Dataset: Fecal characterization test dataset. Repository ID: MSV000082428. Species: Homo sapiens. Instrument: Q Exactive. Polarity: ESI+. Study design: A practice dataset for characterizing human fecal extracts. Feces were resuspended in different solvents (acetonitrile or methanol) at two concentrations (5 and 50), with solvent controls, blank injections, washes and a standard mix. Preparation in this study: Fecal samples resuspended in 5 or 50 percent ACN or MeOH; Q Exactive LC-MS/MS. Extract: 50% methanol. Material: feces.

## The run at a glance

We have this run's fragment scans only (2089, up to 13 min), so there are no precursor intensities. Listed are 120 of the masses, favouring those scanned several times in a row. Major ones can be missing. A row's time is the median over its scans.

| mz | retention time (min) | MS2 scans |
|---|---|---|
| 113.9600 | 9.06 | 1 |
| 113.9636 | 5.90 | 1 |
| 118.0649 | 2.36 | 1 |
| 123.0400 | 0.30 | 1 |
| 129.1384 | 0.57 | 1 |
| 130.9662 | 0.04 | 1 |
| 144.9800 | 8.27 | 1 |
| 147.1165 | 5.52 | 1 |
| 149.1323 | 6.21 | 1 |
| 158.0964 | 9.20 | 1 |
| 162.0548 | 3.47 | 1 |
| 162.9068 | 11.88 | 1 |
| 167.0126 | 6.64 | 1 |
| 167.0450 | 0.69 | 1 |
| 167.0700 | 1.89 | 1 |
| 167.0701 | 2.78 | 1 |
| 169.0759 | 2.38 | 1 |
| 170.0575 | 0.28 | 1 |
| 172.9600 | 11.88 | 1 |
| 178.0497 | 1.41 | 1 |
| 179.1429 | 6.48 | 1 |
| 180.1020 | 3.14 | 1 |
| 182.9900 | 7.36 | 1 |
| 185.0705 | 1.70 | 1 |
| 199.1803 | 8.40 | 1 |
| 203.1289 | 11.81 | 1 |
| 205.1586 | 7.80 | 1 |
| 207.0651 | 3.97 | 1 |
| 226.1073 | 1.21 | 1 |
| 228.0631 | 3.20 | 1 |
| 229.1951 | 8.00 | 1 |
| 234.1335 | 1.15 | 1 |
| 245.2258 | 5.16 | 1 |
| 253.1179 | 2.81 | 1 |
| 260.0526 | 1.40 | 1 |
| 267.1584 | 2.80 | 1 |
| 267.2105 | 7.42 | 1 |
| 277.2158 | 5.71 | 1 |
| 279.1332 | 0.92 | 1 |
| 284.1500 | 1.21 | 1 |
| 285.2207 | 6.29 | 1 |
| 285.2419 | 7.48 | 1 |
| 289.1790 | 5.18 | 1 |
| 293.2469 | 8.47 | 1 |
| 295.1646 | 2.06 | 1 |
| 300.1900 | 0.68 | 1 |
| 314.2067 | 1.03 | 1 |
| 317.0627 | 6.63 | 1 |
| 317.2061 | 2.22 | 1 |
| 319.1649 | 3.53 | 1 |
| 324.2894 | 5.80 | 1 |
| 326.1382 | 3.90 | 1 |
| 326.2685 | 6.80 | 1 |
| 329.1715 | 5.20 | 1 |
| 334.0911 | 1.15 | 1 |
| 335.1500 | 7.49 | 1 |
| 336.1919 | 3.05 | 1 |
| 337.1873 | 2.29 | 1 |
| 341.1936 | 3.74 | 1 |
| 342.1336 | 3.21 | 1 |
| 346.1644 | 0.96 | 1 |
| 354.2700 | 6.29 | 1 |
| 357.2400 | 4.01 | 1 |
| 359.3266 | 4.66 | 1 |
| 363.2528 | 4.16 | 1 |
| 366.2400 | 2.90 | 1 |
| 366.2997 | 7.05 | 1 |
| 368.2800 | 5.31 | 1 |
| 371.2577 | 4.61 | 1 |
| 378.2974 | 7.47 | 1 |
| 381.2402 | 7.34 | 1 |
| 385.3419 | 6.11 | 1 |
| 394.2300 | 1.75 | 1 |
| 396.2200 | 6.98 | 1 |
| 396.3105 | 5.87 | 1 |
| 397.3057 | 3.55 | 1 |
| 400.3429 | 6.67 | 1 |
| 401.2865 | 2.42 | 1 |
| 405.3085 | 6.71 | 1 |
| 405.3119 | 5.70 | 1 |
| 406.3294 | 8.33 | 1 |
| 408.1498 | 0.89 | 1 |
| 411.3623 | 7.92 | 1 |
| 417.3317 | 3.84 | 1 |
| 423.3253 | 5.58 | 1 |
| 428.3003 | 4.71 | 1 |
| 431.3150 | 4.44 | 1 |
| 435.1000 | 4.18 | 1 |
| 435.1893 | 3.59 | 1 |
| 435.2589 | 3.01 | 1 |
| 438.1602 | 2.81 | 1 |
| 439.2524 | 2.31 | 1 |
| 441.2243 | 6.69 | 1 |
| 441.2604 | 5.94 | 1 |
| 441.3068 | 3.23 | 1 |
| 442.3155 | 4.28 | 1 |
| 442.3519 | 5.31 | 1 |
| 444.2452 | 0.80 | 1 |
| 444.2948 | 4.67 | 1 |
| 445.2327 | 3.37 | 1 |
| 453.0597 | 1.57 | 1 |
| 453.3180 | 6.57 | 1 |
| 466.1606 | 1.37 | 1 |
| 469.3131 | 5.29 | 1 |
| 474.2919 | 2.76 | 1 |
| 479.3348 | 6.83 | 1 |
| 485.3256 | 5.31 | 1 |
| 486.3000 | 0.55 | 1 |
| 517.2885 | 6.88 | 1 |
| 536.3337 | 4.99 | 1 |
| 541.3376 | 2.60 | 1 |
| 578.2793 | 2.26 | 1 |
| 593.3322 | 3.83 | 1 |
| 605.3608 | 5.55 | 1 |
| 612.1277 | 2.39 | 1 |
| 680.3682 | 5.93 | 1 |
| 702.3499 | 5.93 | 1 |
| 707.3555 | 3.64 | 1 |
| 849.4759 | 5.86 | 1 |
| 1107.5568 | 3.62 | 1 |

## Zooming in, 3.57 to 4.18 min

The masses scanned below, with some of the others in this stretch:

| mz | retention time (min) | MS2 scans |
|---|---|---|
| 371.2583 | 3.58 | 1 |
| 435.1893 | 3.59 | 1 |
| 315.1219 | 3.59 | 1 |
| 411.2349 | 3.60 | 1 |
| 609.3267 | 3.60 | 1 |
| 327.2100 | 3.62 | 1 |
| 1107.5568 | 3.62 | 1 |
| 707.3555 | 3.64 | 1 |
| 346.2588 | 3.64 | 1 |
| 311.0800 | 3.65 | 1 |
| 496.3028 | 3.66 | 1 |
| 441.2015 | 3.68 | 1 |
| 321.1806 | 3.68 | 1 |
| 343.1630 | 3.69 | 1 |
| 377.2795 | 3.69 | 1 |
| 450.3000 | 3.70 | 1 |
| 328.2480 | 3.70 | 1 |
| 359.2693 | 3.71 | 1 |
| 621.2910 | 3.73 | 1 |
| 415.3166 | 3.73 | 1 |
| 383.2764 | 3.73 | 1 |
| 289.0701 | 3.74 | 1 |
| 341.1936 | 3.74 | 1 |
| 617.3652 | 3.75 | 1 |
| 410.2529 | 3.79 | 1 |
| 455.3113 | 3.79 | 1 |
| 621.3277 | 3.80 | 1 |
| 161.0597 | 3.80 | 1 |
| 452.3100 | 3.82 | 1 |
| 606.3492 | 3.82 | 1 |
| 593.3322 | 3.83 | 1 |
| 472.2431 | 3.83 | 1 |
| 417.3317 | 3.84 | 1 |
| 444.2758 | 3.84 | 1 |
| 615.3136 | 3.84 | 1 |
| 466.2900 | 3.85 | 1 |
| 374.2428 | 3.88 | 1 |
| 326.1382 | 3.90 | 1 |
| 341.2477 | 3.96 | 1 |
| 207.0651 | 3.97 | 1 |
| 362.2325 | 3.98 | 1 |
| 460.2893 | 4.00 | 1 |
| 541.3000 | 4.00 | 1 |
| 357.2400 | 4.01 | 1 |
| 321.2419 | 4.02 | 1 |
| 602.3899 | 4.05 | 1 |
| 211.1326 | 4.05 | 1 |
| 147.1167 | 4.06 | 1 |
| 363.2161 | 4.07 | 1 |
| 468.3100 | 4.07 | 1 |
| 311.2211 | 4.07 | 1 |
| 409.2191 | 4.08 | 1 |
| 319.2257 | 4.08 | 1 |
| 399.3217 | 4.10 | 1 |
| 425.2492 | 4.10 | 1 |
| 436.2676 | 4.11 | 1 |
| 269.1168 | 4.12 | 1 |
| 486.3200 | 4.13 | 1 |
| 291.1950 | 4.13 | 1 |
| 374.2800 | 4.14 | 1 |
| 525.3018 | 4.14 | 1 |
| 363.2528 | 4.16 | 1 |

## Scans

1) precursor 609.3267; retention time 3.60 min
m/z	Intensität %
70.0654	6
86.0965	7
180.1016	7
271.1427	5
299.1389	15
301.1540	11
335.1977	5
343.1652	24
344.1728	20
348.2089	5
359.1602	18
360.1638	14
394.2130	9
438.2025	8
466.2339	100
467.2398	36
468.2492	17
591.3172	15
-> Ion C33H45N4O7+, likely [M+H]+ of C33H44N4O7; structure open.
Peak formulas, by exact mass: 591.3172 C33H43N4O6+ | 468.2492 C26H34N3O5+ | 466.2339 C26H32N3O5+ | 438.2025 C24H28N3O5+ | 394.2130 C23H28N3O3+ | 360.1638 C14H24N4O7+• | 359.1602 C19H23N2O5+ | 344.1728 C19H24N2O4+• | 343.1652 C19H23N2O4+ | 335.1977 C18H27N2O4+ | 301.1540 C17H21N2O3+ | 299.1389 C17H19N2O3+ | 180.1016 C10H14NO2+ | 86.0965 C5H12N+ | 70.0654 C4H8N+

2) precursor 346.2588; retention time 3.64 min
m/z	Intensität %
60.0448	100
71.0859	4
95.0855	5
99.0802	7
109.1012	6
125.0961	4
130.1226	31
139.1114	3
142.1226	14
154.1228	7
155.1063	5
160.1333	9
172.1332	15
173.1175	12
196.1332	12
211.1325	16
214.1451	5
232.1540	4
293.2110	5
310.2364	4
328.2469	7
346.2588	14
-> Ion formula probably C18H36NO5+. This ion alone may not settle the call.
Peak formulas, by exact mass: 346.2588 C18H36NO5+ (precursor) | 328.2469 C18H34NO4+ | 293.2110 C18H29O3+ | 173.1175 C9H17O3+ | 172.1332 C9H18NO2+ | 160.1333 C8H18NO2+ | 155.1063 C9H15O2+ | 154.1228 C9H16NO+ | 142.1226 C8H16NO+ | 130.1226 C7H16NO+ | 125.0961 C8H13O+ | 109.1012 C8H13+ | 99.0802 C6H11O+ | 95.0855 C7H11+ | 60.0448 C2H6NO+

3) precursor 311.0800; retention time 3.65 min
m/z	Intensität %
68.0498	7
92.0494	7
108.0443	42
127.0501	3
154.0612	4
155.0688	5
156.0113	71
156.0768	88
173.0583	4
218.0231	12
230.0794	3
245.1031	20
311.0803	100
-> Putatively Sulfadimethoxine (C12H14N4O4S, [M+H]+): COc1cc(NS(=O)(=O)c2ccc(N)cc2)nc(OC)n1.
Peak formulas, by exact mass: 311.0803 C12H15N4O4S+ (precursor) | 245.1031 C12H13N4O2+ | 218.0231 C6H8N3O4S+ from *S(=O)(=O)Nc1cc(OC)nc(OC)n1 | 156.0768 C6H10N3O2+ from *Nc1cc(OC)nc(OC)n1 | 156.0113 C6H6NO2S+ from *S(=O)(=O)c1ccc(N)cc1 | 154.0612 C6H8N3O2+ from *Nc1cc(OC)nc(OC)n1 | 127.0501 C5H7N2O2+ | 108.0443 C6H6NO+ | 92.0494 C6H6N+ from *c1ccc(N)cc1

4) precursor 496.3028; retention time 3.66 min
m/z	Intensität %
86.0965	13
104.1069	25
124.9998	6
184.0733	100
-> Lipid PC 15:0 (C23H46NO8P, [M+H]+); chains and positions are not fixed.
Peak formulas, by exact mass: 184.0733 C5H15NO4P+ | 124.9998 C2H6O4P+ | 104.1069 C5H14NO+ | 86.0965 C5H12N+

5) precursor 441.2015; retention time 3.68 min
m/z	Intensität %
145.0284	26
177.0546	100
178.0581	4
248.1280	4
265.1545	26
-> Neutral formula C24H28N2O6 ([M+H]+); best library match Diferuloyl putrescine, SMILES COc1cc(C=CC(=O)NCCCCNC(=O)C=Cc2ccc(O)c(OC)c2)ccc1O.
Peak formulas, by exact mass: 265.1545 C14H21N2O3+ from *NCCCCNC(=O)C=Cc1ccc(O)c(OC)c1 | 248.1280 C14H18NO3+ from *CCCCNC(=O)C=Cc1ccc(O)c(OC)c1 | 177.0546 C10H9O3+ feruloyl acylium | 145.0284 C9H5O2+

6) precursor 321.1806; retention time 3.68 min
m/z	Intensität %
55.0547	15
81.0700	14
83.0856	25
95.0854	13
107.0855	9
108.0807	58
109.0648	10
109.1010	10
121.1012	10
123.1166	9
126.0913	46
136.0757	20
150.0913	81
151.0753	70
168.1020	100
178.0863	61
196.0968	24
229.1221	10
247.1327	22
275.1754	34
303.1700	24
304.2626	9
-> Ion C17H25N2O4+, likely [M+H]+ of C17H24N2O4; structure open.
Peak formulas, by exact mass: 303.1700 C17H23N2O3+ | 275.1754 C16H23N2O2+ | 247.1327 C15H19O3+ | 229.1221 C15H17O2+ | 196.0968 C10H14NO3+ | 178.0863 C10H12NO2+ | 168.1020 C9H14NO2+ | 151.0753 C9H11O2+ | 150.0913 C9H12NO+ | 136.0757 C8H10NO+ | 126.0913 C7H12NO+ | 123.1166 C9H15+ | 121.1012 C9H13+ | 109.1010 C8H13+ | 109.0648 C7H9O+ | 108.0807 C7H10N+ | 107.0855 C8H11+ | 95.0854 C7H11+ | 83.0856 C6H11+ | 81.0700 C6H9+ | 55.0547 C4H7+

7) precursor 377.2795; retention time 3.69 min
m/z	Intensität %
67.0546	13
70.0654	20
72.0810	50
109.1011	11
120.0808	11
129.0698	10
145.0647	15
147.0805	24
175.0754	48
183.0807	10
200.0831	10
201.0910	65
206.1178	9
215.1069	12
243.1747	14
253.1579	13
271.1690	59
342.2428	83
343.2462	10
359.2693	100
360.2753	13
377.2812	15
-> Ion C22H37N2O3+, likely [M+H]+ of C22H36N2O3; structure open.
Peak formulas, by exact mass: 377.2812 C22H37N2O3+ (precursor) | 359.2693 C22H35N2O2+ | 342.2428 C22H32NO2+ | 243.1747 C17H23O+ | 206.1178 C12H16NO2+ | 201.0910 C13H13O2+ | 183.0807 C13H11O+ | 175.0754 C11H11O2+ | 147.0805 C10H11O+ | 145.0647 C10H9O+ | 129.0698 C10H9+ | 120.0808 C8H10N+ | 109.1011 C8H13+ | 72.0810 C4H10N+ | 70.0654 C4H8N+ | 67.0546 C5H7+

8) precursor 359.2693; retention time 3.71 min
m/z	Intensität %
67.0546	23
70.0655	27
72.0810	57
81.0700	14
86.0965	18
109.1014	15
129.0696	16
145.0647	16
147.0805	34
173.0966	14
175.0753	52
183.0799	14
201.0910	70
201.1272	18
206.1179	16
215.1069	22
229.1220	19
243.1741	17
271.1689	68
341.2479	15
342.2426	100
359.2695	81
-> Appears at about the same time as scan 7, and together they fit one molecule, C22H36N2O3, as [M+H]+ there and [M+H-H2O]+ here. That would make the ion C22H35N2O2+.
Peak formulas, by exact mass: 359.2695 C22H35N2O2+ (precursor) | 342.2426 C22H32NO2+ | 271.1689 C18H23O2+ | 243.1741 C17H23O+ | 229.1220 C15H17O2+ | 215.1069 C14H15O2+ | 206.1179 C12H16NO2+ | 201.1272 C14H17O+ | 201.0910 C13H13O2+ | 183.0799 C13H11O+ | 175.0753 C11H11O2+ | 173.0966 C12H13O+ | 147.0805 C10H11O+ | 145.0647 C10H9O+ | 129.0696 C10H9+ | 109.1014 C8H13+ | 86.0965 C5H12N+ | 81.0700 C6H9+ | 72.0810 C4H10N+ | 70.0655 C4H8N+ | 67.0546 C5H7+

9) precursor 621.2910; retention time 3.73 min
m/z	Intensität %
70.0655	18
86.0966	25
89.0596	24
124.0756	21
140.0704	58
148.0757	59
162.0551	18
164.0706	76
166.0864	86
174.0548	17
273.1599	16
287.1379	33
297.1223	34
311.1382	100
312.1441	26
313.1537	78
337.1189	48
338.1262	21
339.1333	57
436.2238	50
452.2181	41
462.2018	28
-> Ion C33H41N4O8+, likely [M+H]+ of C33H40N4O8; structure open.
Peak formulas, by exact mass: 462.2018 C26H28N3O5+ | 452.2181 C25H30N3O5+ | 436.2238 C25H30N3O4+ | 339.1333 C19H19N2O4+ | 338.1262 C19H18N2O4+• | 337.1189 C19H17N2O4+ | 313.1537 C18H21N2O3+ | 311.1382 C18H19N2O3+ | 297.1223 C17H17N2O3+ | 287.1379 C16H19N2O3+ | 273.1599 C16H21N2O2+ | 174.0548 C10H8NO2+ | 166.0864 C9H12NO2+ | 164.0706 C9H10NO2+ | 162.0551 C9H8NO2+ | 148.0757 C9H10NO+ | 140.0704 C7H10NO2+ | 124.0756 C7H10NO+ | 86.0966 C5H12N+ | 70.0655 C4H8N+

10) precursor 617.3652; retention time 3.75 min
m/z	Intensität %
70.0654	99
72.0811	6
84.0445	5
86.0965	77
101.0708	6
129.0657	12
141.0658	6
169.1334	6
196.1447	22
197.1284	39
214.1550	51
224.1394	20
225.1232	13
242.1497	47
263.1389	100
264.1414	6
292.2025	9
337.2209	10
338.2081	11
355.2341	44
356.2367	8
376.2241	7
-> Ion C31H49N6O7+, likely [M+H]+ of C31H48N6O7; structure open.
Peak formulas, by exact mass: 376.2241 C20H30N3O4+ | 355.2341 C17H31N4O4+ | 338.2081 C17H28N3O4+ | 292.2025 C16H26N3O2+ | 263.1389 C14H19N2O3+ | 242.1497 C11H20N3O3+ | 225.1232 C11H17N2O3+ | 224.1394 C11H18N3O2+ | 214.1550 C10H20N3O2+ | 197.1284 C10H17N2O2+ | 196.1447 C10H18N3O+ | 169.1334 C9H17N2O+ | 141.0658 C6H9N2O2+ | 129.0657 C5H9N2O2+ | 101.0708 C4H9N2O+ | 86.0965 C5H12N+ | 84.0445 C4H6NO+ | 72.0811 C4H10N+ | 70.0654 C4H8N+

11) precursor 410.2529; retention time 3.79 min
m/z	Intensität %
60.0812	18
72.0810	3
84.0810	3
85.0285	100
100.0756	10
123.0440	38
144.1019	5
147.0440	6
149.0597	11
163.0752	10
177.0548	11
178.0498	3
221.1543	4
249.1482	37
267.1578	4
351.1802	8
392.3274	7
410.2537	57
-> [M+H]+ of CAR 15:4;O2, C22H35NO6 (rule-based lipid annotation).
Peak formulas, by exact mass: 410.2537 C22H36NO6+ (precursor) | 351.1802 C19H27O6+ | 249.1482 C15H21O3+ | 221.1543 C14H21O2+ | 177.0548 C10H9O3+ | 163.0752 C10H11O2+ | 149.0597 C9H9O2+ | 147.0440 C9H7O2+ | 144.1019 C7H14NO2+ | 123.0440 C7H7O2+ | 100.0756 C5H10NO+ | 85.0285 C4H5O2+ | 60.0812 C3H10N+

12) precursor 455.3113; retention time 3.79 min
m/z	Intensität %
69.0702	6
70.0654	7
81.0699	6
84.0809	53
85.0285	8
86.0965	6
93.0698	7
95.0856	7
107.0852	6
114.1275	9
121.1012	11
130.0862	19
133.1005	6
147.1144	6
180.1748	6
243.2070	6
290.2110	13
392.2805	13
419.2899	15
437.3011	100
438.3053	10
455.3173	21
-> Ion C24H43N2O6+, likely [M+H]+ of C24H42N2O6; structure open.
Peak formulas, by exact mass: 437.3011 C24H41N2O5+ | 419.2899 C24H39N2O4+ | 392.2805 C23H38NO4+ | 290.2110 C18H28NO2+ | 243.2070 C13H27N2O2+ | 180.1748 C12H22N+ | 133.1005 C10H13+ | 130.0862 C6H12NO2+ | 121.1012 C9H13+ | 114.1275 C7H16N+ | 107.0852 C8H11+ | 95.0856 C7H11+ | 93.0698 C7H9+ | 86.0965 C5H12N+ | 85.0285 C4H5O2+ | 84.0809 C5H10N+ | 81.0699 C6H9+ | 70.0654 C4H8N+ | 69.0702 C5H9+

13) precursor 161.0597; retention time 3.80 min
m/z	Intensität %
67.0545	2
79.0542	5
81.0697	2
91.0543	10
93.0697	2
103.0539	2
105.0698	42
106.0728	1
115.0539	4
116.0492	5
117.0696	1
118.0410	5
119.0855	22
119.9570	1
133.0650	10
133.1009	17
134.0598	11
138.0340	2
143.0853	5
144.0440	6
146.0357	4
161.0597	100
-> The ion is C10H9O2+.
Ranked candidates: 2-Methoxycinnamic acid, COc1ccccc1C=CC(=O)O as [M+H-H2O]+: 0.35 | 6-Methylcoumarin, Cc1ccc2oc(=O)ccc2c1 as [M+H]+: 0.03 | other: 0.62
Peak formulas, by exact mass: 161.0597 C10H9O2+ (precursor) | 133.0650 C9H9O+ | 118.0410 C8H6O+• | 115.0539 C9H7+ | 105.0698 C8H9+ | 91.0543 C7H7+ | 79.0542 C6H7+

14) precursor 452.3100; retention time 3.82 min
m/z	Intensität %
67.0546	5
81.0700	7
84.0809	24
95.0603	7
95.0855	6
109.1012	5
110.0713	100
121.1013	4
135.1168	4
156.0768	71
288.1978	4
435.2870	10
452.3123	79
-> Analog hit: His-CA | CC(CCC(=O)NC(Cc1c[nH]cn1)C(=O)O)C1CCC2C3C(O)CC4CC(O)CCC4(C)C3CC(O)C12C | [M+H-H2O]+ | delta -76.0313 | -C6H4. (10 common, 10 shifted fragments) That gives C24H42N3O5+. The scaffold is a hypothesis.
Peak formulas, by exact mass: 452.3123 C24H42N3O5+ (precursor) | 156.0768 C6H10N3O2+ | 135.1168 C10H15+ | 121.1013 C9H13+ | 110.0713 C5H8N3+ | 109.1012 C8H13+ | 95.0855 C7H11+ | 95.0603 C5H7N2+ | 81.0700 C6H9+ | 67.0546 C5H7+

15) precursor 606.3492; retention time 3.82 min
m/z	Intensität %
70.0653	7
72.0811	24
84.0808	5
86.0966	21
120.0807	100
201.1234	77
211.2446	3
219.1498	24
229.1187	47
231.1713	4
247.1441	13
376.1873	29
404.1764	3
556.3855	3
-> Ion C30H48N5O8+, likely [M+H]+ of C30H47N5O8; structure open. Class: Carboxylic acids and derivatives.
Peak formulas, by exact mass: 376.1873 C19H26N3O5+ | 247.1441 C14H19N2O2+ | 229.1187 C10H17N2O4+ | 219.1498 C13H19N2O+ | 201.1234 C9H17N2O3+ | 120.0807 C8H10N+ | 86.0966 C5H12N+ | 84.0808 C5H10N+ | 72.0811 C4H10N+ | 70.0653 C4H8N+

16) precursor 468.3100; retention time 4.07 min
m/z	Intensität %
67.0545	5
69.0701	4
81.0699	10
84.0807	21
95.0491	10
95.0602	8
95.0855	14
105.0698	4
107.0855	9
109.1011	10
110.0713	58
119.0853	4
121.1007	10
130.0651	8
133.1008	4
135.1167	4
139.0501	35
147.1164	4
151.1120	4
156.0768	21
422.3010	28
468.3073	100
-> Small ions: 156.0768 C6H10N3O2+, 151.1120 C10H15O+, 147.1164 C11H15+, 139.0501 C6H7N2O2+, 135.1167 C10H15+, 133.1008 C10H13+, 130.0651 C9H8N+, 121.1007 C9H13+, 119.0853 C9H11+, 110.0713 C5H8N3+, 109.1011 C8H13+, 107.0855 C8H11+, 105.0698 C8H9+, 95.0855 C7H11+, 95.0602 C5H7N2+, 95.0491 C6H7O+, 84.0807 C5H10N+, 81.0699 C6H9+, 69.0701 C5H9+, 67.0545 C5H7+. Often a marker: 110.0713 (histidine immonium), 84.0807 (lysine or pipecolate immonium); isomers are possible.

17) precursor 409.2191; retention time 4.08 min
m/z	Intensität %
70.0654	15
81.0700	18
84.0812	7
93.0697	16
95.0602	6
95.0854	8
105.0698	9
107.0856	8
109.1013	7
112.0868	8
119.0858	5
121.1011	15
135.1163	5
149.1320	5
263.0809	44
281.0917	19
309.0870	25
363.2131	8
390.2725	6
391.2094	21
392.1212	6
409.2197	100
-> Neutral losses: H2O to 391.2094, CH2O2 to 363.2131. Small ions: 149.1320 C11H17+, 135.1163 C10H15+, 121.1011 C9H13+, 119.0858 C9H11+, 112.0868 C5H10N3+, 109.1013 C8H13+, 107.0856 C8H11+, 105.0698 C8H9+, 95.0854 C7H11+, 95.0602 C5H7N2+, 93.0697 C7H9+, 84.0812 C5H10N+, 81.0700 C6H9+, 70.0654 C4H8N+. Often a marker: 84.0812 (lysine or pipecolate immonium), 70.0654 (proline immonium); isomers are possible.

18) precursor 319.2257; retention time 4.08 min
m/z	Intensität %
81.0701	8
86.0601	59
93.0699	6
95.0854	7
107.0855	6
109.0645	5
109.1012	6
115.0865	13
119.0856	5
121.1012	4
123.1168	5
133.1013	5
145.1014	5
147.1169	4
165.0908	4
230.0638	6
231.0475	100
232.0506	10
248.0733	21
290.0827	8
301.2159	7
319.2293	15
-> Ion formula probably C20H31O3+. Much of the strong signal is not assigned to this ion.

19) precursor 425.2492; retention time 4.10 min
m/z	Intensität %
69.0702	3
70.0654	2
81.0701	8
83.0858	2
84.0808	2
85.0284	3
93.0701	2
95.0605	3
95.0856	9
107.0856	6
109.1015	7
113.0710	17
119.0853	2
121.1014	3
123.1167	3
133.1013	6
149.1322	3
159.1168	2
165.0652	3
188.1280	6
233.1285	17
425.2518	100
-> Small ions: 159.1168 C12H15+, 149.1322 C11H17+, 133.1013 C10H13+, 123.1167 C9H15+, 121.1014 C9H13+, 119.0853 C9H11+, 113.0710 C5H9N2O+, 109.1015 C8H13+, 107.0856 C8H11+, 95.0856 C7H11+, 95.0605 C5H7N2+, 93.0701 C7H9+, 85.0284 C4H5O2+, 84.0808 C5H10N+, 83.0858 C6H11+, 81.0701 C6H9+, 70.0654 C4H8N+, 69.0702 C5H9+. Ranked ion formulas (unconfirmed): C18H37N2O9+ 0.29.

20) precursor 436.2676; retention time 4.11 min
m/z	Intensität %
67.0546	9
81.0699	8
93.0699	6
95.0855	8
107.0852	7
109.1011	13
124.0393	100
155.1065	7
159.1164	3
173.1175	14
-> Small ions: 173.1175 C9H17O3+, 155.1065 C9H15O2+, 124.0393 C6H6NO2+, 109.1011 C8H13+, 107.0852 C8H11+, 95.0855 C7H11+, 93.0699 C7H9+, 81.0699 C6H9+, 67.0546 C5H7+. Ranked ion formulas (unconfirmed): C24H38NO6+ 0.47.

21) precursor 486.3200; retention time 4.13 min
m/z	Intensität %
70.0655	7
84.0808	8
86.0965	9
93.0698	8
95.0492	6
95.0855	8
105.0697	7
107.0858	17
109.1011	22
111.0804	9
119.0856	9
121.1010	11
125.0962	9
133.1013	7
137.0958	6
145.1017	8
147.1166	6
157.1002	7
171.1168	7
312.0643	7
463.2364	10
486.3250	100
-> Ranked ion formulas (unconfirmed): C29H44NO5+ 0.62. If C29H44NO5+: fragments: 171.1168 C13H15+, 157.1002 C12H13+, 147.1166 C11H15+, 145.1017 C11H13+, 137.0958 C9H13O+, 133.1013 C10H13+, 125.0962 C8H13O+, 121.1010 C9H13+, 119.0856 C9H11+, 111.0804 C7H11O+, 109.1011 C8H13+, 107.0858 C8H11+, 105.0697 C8H9+, 95.0855 C7H11+, 95.0492 C6H7O+, 93.0698 C7H9+, 86.0965 C5H12N+, 84.0808 C5H10N+, 70.0655 C4H8N+.

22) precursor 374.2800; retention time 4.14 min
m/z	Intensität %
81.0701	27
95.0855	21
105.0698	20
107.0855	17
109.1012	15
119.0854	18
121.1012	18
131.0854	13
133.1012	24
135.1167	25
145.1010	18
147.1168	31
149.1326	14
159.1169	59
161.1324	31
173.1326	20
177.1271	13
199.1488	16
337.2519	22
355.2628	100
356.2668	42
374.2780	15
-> Small ions: 173.1326 C13H17+, 161.1324 C12H17+, 159.1169 C12H15+, 149.1326 C11H17+, 147.1168 C11H15+, 145.1010 C11H13+, 135.1167 C10H15+, 133.1012 C10H13+, 131.0854 C10H11+, 121.1012 C9H13+, 119.0854 C9H11+, 109.1012 C8H13+, 107.0855 C8H11+, 105.0698 C8H9+, 95.0855 C7H11+, 81.0701 C6H9+.

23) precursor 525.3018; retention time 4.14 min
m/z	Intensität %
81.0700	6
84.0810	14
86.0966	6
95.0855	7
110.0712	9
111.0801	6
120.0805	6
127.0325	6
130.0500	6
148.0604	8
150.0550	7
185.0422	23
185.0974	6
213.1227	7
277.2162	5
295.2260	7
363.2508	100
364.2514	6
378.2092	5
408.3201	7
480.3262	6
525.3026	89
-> Neutral losses: C6H10O5 to 363.2508. Small ions: 148.0604 C5H10NO4+, 130.0500 C5H8NO3+, 120.0805 C8H10N+, 111.0801 C7H11O+, 110.0712 C5H8N3+, 95.0855 C7H11+, 86.0966 C5H12N+, 84.0810 C5H10N+, 81.0700 C6H9+.

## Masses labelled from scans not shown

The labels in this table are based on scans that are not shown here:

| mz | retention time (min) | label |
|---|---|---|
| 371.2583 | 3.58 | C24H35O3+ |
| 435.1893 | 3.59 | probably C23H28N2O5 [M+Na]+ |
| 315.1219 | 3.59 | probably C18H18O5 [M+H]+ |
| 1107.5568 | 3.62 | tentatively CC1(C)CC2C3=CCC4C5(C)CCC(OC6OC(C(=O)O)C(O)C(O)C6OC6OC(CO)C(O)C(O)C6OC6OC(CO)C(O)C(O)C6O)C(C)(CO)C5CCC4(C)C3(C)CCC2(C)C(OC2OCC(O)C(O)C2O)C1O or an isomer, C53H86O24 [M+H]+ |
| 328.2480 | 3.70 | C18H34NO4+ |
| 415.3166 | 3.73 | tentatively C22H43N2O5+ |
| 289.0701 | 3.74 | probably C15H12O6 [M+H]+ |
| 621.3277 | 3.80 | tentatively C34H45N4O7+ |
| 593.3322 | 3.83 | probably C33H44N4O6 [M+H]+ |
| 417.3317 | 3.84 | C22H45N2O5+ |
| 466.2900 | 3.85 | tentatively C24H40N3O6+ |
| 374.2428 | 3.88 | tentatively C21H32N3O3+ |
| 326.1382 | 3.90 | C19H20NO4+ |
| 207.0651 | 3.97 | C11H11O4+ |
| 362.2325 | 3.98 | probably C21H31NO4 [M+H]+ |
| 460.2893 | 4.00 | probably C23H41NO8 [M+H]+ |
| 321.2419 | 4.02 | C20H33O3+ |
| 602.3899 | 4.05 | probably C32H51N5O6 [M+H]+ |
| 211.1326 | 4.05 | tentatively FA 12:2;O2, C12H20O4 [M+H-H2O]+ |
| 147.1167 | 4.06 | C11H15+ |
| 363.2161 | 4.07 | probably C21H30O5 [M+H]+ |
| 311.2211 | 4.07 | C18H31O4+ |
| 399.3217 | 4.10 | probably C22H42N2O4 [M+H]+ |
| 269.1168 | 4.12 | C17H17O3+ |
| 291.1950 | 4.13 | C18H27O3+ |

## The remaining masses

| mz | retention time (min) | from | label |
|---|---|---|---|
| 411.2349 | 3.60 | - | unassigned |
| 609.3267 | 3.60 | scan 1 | probably C33H44N4O7 [M+H]+ |
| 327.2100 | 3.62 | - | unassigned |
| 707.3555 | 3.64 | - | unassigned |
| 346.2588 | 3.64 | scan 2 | tentatively C18H36NO5+ |
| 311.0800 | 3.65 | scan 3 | putatively Sulfadimethoxine, C12H14N4O4S [M+H]+, often an added standard |
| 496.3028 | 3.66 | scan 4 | PC 15:0, C23H46NO8P [M+H]+ |
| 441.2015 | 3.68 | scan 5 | putatively Diferuloyl putrescine, C24H28N2O6 [M+H]+ |
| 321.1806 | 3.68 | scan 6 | probably C17H24N2O4 [M+H]+ |
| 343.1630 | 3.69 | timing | probably [M+Na]+ of the molecule that gives 321.1806 (C17H24N2O4) |
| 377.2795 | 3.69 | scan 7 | probably C22H36N2O3 [M+H]+ |
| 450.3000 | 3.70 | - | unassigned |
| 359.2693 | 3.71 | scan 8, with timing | probably [M+H-H2O]+ of the molecule that gives 377.2795 (C22H36N2O3) |
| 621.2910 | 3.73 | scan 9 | probably C33H40N4O8 [M+H]+ |
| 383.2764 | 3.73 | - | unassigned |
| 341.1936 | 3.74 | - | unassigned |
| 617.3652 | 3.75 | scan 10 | probably C31H48N6O7 [M+H]+ |
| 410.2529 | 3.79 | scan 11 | CAR 15:4;O2, C22H35NO6 [M+H]+ |
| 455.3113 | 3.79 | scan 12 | probably C24H42N2O6 [M+H]+ |
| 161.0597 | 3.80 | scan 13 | C10H9O2+ |
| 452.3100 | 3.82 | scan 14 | C24H42N3O5+ |
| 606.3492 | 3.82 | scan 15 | probably C30H47N5O8 [M+H]+ |
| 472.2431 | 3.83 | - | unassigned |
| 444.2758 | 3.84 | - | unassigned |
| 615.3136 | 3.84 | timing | probably [M+Na]+ of the molecule that gives 593.3322 (C33H44N4O6) |
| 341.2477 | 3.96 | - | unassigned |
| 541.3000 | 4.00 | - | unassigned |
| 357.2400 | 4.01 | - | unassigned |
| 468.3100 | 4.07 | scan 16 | unassigned |
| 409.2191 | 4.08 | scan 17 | unassigned |
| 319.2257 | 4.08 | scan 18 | tentatively C20H31O3+ (the spectrum may be mixed) |
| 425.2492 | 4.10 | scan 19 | unassigned |
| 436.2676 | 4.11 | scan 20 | unassigned |
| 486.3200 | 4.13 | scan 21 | unassigned |
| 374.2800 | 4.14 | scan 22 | unassigned |
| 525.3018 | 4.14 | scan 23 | unassigned |
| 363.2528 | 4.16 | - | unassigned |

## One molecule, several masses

- At 3.68 min, 2 masses probably come from one molecule, C17H24N2O4: 321.1806 [M+H]+ and 343.1630 [M+Na]+.
- At 3.69 min, 2 masses probably come from one molecule, C22H36N2O3: 377.2795 [M+H]+ and 359.2693 [M+H-H2O]+.
- At 3.83 min, 2 masses probably come from one molecule, C33H44N4O6: 593.3322 [M+H]+ and 615.3136 [M+Na]+.